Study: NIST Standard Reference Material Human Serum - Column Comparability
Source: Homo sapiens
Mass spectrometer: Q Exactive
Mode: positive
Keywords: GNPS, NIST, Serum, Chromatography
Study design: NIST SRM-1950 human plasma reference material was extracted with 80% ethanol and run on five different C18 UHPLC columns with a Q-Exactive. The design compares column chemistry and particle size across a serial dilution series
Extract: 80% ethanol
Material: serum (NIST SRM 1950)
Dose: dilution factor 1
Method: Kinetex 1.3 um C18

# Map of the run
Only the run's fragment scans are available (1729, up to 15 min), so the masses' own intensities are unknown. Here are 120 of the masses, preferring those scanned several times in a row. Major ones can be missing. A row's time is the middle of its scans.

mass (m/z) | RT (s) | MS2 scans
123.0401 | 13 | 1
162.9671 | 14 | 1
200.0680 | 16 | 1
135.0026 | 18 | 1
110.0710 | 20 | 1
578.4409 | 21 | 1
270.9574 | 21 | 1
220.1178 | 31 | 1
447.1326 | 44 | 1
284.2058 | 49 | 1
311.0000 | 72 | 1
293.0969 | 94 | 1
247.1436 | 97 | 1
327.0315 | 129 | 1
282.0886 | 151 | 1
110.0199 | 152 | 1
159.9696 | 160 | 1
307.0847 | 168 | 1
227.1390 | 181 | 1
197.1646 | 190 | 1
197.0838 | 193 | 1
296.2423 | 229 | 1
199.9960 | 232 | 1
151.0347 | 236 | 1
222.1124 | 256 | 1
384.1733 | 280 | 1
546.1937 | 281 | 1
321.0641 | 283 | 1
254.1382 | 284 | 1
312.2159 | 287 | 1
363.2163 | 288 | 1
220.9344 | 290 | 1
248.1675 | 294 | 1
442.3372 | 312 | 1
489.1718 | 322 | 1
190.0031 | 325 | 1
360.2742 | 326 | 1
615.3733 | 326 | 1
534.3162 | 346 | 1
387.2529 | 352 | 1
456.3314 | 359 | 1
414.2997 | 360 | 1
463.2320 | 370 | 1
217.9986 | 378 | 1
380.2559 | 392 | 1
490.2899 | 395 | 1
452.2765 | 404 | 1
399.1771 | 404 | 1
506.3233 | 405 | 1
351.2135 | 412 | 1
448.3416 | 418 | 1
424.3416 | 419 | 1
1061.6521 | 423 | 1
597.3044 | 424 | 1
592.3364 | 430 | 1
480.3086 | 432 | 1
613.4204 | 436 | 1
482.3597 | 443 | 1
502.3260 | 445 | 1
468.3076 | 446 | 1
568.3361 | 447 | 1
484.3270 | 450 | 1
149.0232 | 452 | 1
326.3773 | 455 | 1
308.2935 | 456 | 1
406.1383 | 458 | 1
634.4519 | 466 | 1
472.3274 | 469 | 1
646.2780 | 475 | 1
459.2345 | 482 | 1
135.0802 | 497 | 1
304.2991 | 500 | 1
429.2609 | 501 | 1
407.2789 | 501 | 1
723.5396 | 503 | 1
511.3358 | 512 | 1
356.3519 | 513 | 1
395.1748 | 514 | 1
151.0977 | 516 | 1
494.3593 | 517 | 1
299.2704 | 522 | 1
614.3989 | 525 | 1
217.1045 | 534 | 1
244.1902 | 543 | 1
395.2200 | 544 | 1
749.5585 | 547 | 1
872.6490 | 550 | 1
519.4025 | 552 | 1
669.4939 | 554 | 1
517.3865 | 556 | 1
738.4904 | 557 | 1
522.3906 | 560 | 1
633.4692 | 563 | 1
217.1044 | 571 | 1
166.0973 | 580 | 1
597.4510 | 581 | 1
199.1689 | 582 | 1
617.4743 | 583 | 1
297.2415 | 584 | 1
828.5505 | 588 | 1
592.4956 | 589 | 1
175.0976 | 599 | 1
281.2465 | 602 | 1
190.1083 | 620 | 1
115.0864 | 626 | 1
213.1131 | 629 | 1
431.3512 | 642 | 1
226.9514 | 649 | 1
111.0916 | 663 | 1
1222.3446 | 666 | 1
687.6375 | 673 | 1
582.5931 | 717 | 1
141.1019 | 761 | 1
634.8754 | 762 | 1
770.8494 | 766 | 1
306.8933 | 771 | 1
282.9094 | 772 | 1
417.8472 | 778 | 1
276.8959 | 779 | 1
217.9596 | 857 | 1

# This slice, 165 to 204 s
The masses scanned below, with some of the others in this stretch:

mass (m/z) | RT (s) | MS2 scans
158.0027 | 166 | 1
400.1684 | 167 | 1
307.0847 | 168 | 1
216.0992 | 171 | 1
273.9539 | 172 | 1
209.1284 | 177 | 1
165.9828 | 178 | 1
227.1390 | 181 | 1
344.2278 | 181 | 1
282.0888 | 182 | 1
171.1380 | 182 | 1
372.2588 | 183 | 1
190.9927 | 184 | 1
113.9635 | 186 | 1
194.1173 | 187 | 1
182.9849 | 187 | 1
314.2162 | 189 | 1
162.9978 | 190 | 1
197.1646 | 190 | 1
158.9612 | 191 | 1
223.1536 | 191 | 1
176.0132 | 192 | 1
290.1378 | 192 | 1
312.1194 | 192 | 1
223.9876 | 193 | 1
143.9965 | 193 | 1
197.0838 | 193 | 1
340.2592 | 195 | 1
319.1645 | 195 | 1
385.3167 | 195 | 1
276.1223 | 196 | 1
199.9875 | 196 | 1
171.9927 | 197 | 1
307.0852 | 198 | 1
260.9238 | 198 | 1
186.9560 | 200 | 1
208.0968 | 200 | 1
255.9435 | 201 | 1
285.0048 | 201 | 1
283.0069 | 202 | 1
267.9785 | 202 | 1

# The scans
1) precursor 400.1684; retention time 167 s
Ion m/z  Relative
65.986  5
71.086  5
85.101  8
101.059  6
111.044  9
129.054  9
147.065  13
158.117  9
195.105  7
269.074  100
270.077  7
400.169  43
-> Small ions: 111.044 C6H7O2+, 85.101 C6H13+, 71.086 C5H11+. Ranked ion formulas (unconfirmed): C15H27N3NaO8+ 0.29. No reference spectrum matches.

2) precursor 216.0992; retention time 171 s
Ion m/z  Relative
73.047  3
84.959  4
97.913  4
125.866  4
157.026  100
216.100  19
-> Likely formula C11H15NO2 ([M+Na]+, ion C11H15NNaO2+).
Assigned peaks: 216.100: C11H15NNaO2+ precursor; 157.026: C8H6NaO2+ (loss of C3H9N)

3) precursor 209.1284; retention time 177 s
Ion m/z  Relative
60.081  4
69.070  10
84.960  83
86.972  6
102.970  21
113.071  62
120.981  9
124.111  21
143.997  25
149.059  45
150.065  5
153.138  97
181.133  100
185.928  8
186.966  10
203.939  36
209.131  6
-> Tentative composition C11H17N2O2+.
Assigned peaks: 181.133: C10H17N2O+ (loss of CO); 153.138: C9H17N2+ (loss of C2O2); 149.059: C9H9O2+ (loss of C2H8N2); 124.111: C8H14N+ (loss of C3H3NO2); 113.071: C5H9N2O+ (loss of C6H8O); 69.070: C5H9+; 60.081: C3H10N+

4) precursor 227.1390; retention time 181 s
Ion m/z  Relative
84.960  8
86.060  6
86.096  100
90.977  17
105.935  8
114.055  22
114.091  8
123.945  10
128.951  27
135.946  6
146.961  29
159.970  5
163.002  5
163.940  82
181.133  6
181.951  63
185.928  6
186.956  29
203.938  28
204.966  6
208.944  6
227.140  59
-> Likely formula C11H18N2O3 ([M+H]+, ion C11H19N2O3+). Some main peaks are unassigned, so the spectrum may be mixed.

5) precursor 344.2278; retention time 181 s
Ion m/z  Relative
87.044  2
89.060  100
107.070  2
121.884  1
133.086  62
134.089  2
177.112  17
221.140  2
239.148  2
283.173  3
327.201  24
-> [M+NH4]+ of C14H30O8; best candidate, uncertain: heptaethylene glycol, OCCOCCOCCOCCOCCOCCOCCO. Likely class: Organooxygen compounds.
Possible structures for C14H30O8 [M+NH4]+ (probability): 0.68 heptaethylene glycol, OCCOCCOCCOCCOCCOCCOCCO; 0.32 not listed
Assigned peaks: 327.201: C14H31O8+ (loss of NH3); 177.112: C8H17O4+; 133.086: C6H13O3+; 89.060: C4H9O2+

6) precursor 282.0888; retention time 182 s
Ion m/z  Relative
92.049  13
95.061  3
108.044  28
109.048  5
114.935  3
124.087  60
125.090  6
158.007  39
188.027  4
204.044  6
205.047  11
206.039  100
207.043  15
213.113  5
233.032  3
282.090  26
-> Small ions: 124.087 C6H10N3+, 108.044 C6H6NO+, 92.049 C6H6N+. Formula: undetermined. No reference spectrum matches.

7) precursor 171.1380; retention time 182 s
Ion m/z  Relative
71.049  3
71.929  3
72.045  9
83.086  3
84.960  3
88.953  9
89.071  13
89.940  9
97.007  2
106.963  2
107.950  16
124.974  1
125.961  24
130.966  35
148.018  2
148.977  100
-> Tentative composition C10H19O2+. This spectrum alone may not be enough to confirm it. Some main peaks are unassigned, so the spectrum may be mixed.

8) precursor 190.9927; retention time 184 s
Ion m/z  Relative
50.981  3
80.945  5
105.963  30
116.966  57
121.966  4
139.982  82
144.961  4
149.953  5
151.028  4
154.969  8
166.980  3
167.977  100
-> Likely inorganic or metal-containing ion.

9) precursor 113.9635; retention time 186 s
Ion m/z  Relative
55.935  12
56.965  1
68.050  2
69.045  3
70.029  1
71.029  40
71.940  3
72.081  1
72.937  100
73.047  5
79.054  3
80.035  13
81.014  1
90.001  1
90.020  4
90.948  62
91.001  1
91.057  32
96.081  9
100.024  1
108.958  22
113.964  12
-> Reads as iron adduct ion (FeC2H4NO+).

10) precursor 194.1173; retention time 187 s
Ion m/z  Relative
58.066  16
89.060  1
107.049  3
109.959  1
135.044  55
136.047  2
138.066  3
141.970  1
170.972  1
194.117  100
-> Likely formula C11H16NO2 ([M]+, ion C11H16NO2+).
Possible structures for C11H16NO2 [M]+ (probability): 0.56 (4-carboxyphenyl)methyl-trimethylazanium, C[N+](C)(C)Cc1ccc(C(=O)O)cc1; 0.06 (3-carboxyphenyl)methyl-trimethylazanium, C[N+](C)(C)Cc1cccc(C(=O)O)c1; 0.38 not listed
Assigned peaks: 194.117: C11H16NO2+ precursor; 135.044: C8H7O2+ (loss of C3H9N); 107.049: C7H7O+ (loss of C4H9NO); 58.066: C3H8N+

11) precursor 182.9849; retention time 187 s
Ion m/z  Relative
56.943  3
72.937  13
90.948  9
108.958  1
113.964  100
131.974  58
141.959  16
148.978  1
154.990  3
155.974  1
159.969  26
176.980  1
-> Likely inorganic or metal-containing ion.

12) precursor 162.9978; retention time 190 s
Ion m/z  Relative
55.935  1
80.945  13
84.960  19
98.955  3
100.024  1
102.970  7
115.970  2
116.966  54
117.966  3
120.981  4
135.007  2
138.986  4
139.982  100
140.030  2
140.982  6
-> Likely inorganic or metal-containing ion.

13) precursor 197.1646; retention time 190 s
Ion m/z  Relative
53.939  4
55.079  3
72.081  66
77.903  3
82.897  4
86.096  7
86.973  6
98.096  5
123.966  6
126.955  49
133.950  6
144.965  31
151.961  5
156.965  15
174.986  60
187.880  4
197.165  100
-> Tentative composition C11H21N2O+. This spectrum alone may not be enough to confirm it.

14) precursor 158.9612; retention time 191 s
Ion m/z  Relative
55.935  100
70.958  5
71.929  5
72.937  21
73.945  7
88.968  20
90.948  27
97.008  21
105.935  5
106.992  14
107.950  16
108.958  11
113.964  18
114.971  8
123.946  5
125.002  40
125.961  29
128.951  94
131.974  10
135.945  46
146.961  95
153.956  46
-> Likely inorganic or metal-containing ion.

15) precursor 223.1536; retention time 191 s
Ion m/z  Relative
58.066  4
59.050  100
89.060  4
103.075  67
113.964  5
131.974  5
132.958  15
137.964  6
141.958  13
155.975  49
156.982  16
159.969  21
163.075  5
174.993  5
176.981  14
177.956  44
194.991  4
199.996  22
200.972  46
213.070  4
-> Likely formula C10H22O5 ([M+H]+, ion C10H23O5+). Some main peaks are unassigned, so the spectrum may be mixed.

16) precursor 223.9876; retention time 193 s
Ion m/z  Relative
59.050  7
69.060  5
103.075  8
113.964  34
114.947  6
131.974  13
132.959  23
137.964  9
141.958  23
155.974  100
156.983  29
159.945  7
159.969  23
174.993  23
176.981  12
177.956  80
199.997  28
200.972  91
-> Likely inorganic or metal-containing ion.

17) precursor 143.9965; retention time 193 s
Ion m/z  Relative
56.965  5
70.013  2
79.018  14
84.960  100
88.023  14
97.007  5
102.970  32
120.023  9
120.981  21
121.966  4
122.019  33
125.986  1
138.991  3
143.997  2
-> Likely inorganic or metal-containing ion.

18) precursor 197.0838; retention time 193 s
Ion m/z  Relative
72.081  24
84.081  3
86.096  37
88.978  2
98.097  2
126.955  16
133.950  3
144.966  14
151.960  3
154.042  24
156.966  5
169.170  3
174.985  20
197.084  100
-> [M+H]+ of C10H13ClN2, probably 1-(3-Chlorophenyl)piperazine, Clc1cccc(N2CCNCC2)c1.
Possible structures for C10H13ClN2 [M+H]+ (probability): 0.72 1-(3-Chlorophenyl)piperazine, Clc1cccc(N2CCNCC2)c1; 0.28 not listed
Assigned peaks: 197.084: C10H14ClN2+ precursor; 154.042: C8H9ClN+ (loss of C2H5N); 98.097: C6H12N+ (loss of C4H2ClN); 86.096: C5H12N+; 84.081: C5H10N+; 72.081: C4H10N+

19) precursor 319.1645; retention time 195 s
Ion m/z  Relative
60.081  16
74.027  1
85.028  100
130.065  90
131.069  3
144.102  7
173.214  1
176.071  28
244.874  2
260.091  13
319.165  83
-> [M+H]+ of C17H22N2O4; best candidate, uncertain: C[N+](C)(C)CC(CC(=O)[O-])OC(=O)Cc1c[nH]c2ccccc12.
Possible structures for C17H22N2O4 [M+H]+ (probability): 0.63 C[N+](C)(C)CC(CC(=O)[O-])OC(=O)Cc1c[nH]c2ccccc12; 0.37 not listed
Assigned peaks: 319.165: C17H23N2O4+ precursor; 260.091: C14H14NO4+ (loss of C3H9N); 176.071: C10H10NO2+; 144.102: C7H14NO2+; 130.065: C9H8N+; 85.028: C4H5O2+; 60.081: C3H10N+

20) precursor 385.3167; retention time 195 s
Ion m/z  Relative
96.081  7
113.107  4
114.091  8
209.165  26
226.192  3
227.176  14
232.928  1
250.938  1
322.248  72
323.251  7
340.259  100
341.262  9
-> Losses from the precursor: C2H7N to 340.259. Ranked ion formulas (unconfirmed): C20H41N4O3+ 0.72. If right, neutral C20H40N4O3, [M+H]+. If C20H41N4O3+: fragment formulas: 340.259 C18H34N3O3+, 322.248 C18H32N3O2+, 227.176 C12H23N2O2+, 209.165 C12H21N2O+, 114.091 C6H12NO+, 96.081 C6H10N+. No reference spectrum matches.

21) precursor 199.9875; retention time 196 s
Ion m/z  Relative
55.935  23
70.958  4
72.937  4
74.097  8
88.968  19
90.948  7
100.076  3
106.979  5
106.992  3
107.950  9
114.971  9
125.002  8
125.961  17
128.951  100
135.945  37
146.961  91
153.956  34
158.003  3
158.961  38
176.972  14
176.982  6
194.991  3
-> Likely inorganic or metal-containing ion.

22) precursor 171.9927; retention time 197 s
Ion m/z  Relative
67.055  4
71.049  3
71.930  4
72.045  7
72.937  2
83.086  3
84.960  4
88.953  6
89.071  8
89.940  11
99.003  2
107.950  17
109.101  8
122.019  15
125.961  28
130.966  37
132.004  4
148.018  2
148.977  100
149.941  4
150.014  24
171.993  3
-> Likely inorganic or metal-containing ion.

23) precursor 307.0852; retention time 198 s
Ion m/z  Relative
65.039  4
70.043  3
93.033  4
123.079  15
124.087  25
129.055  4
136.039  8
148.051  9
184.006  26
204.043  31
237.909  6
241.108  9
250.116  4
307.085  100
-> [M+H]+ of C13H14N4O3S, probably Cc1cc(C)nc(NS(=O)(=O)c2ccc(NC=O)cc2)n1.
Possible structures for C13H14N4O3S [M+H]+ (probability): 0.71 Cc1cc(C)nc(NS(=O)(=O)c2ccc(NC=O)cc2)n1; 0.29 not listed
Assigned peaks: 307.085: C13H15N4O3S+ precursor; 241.108: C13H13N4O+ (loss of H2O2S); 204.043: C6H10N3O3S+; 184.006: C7H6NO3S+ (*S(=O)(=O)c1ccc(NC=O)cc1); 148.051: C7H6N3O+; 136.039: C7H6NO2+; 129.055: C6H9O3+; 124.087: C6H10N3+ (*Nc1nc(C)cc(C)n1); 123.079: C6H9N3+•; 93.033: C6H5O+; 65.039: C5H5+

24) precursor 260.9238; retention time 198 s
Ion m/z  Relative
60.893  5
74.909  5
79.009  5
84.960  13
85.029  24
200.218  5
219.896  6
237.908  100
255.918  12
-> Likely inorganic or metal-containing ion. This scan alone may not settle the call.

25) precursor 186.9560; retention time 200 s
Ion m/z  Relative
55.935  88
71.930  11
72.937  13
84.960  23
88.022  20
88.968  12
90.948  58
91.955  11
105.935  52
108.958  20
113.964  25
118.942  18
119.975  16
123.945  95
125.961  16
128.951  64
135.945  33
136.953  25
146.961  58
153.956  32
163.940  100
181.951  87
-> Likely inorganic or metal-containing ion.

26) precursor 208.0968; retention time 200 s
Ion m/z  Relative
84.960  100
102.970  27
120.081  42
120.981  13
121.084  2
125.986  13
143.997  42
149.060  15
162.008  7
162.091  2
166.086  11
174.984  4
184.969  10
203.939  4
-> [M+H]+ of C11H13NO3: N-acetylphenylalanine, CC(=O)NC(Cc1ccccc1)C(=O)O. Some main peaks are unassigned, so the spectrum may be mixed.

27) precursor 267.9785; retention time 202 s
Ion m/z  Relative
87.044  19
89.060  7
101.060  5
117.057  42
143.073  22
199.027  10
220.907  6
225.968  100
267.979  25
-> Losses from the precursor: C2H2O to 225.968. Formula: undetermined. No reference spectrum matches.

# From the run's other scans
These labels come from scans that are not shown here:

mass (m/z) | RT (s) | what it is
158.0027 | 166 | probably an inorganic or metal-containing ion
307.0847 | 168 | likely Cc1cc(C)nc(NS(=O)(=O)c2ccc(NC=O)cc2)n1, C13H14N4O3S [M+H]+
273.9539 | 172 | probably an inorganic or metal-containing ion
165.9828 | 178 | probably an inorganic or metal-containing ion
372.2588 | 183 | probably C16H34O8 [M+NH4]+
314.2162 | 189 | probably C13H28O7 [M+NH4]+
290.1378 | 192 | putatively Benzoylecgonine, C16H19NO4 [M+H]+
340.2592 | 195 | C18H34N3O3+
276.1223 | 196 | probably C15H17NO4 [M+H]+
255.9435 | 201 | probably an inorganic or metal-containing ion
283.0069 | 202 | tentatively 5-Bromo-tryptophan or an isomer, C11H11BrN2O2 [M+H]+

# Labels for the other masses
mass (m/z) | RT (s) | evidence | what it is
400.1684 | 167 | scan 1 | no label
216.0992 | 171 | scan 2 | probably C11H15NO2 [M+Na]+
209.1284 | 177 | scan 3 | tentatively C11H17N2O2+
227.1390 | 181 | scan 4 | probably C11H18N2O3 [M+H]+ (the spectrum may be mixed)
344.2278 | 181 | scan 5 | tentatively heptaethylene glycol, C14H30O8 [M+NH4]+, usually a lab contaminant
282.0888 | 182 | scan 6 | no label
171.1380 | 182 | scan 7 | tentatively C10H19O2+ (the spectrum may be mixed)
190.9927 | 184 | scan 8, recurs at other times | probably an inorganic or metal-containing ion (perhaps background, or a peak's tail)
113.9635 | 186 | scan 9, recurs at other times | probably an iron adduct ion (perhaps background, or a peak's tail)
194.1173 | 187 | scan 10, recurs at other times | probably C11H16NO2 [M]+ (perhaps background, or a peak's tail)
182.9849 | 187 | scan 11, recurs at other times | probably an inorganic or metal-containing ion (perhaps background, or a peak's tail)
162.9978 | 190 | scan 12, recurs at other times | probably an inorganic or metal-containing ion (perhaps background, or a peak's tail)
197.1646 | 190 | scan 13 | tentatively C11H21N2O+
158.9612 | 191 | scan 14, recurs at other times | probably an inorganic or metal-containing ion (perhaps background, or a peak's tail)
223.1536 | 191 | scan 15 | probably C10H22O5 [M+H]+ (the spectrum may be mixed)
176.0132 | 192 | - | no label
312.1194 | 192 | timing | probably [M+Na]+ of the molecule that gives 290.1378 (putatively Benzoylecgonine)
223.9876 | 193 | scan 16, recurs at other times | probably an inorganic or metal-containing ion (perhaps background, or a peak's tail)
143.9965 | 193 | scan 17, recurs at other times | probably an inorganic or metal-containing ion (perhaps background, or a peak's tail)
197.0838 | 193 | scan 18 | likely 1-(3-Chlorophenyl)piperazine, C10H13ClN2 [M+H]+
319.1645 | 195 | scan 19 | tentatively C[N+](C)(C)CC(CC(=O)[O-])OC(=O)Cc1c[nH]c2ccccc12, C17H22N2O4 [M+H]+
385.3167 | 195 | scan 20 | no label
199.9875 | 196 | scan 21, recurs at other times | probably an inorganic or metal-containing ion (perhaps background, or a peak's tail)
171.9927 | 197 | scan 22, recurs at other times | probably an inorganic or metal-containing ion (perhaps background, or a peak's tail)
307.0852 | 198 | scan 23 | likely Cc1cc(C)nc(NS(=O)(=O)c2ccc(NC=O)cc2)n1, C13H14N4O3S [M+H]+
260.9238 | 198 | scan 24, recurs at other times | probably an inorganic or metal-containing ion (perhaps background, or a peak's tail)
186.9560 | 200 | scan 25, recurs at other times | probably an inorganic or metal-containing ion (perhaps background, or a peak's tail)
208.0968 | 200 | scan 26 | likely N-acetylphenylalanine, C11H13NO3 [M+H]+ (the spectrum may be mixed)
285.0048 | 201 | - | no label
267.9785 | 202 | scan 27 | no label

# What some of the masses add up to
- At 192 s, 2 masses probably come from one molecule, putatively Benzoylecgonine (C16H19NO4): 290.1378 [M+H]+ and 312.1194 [M+Na]+.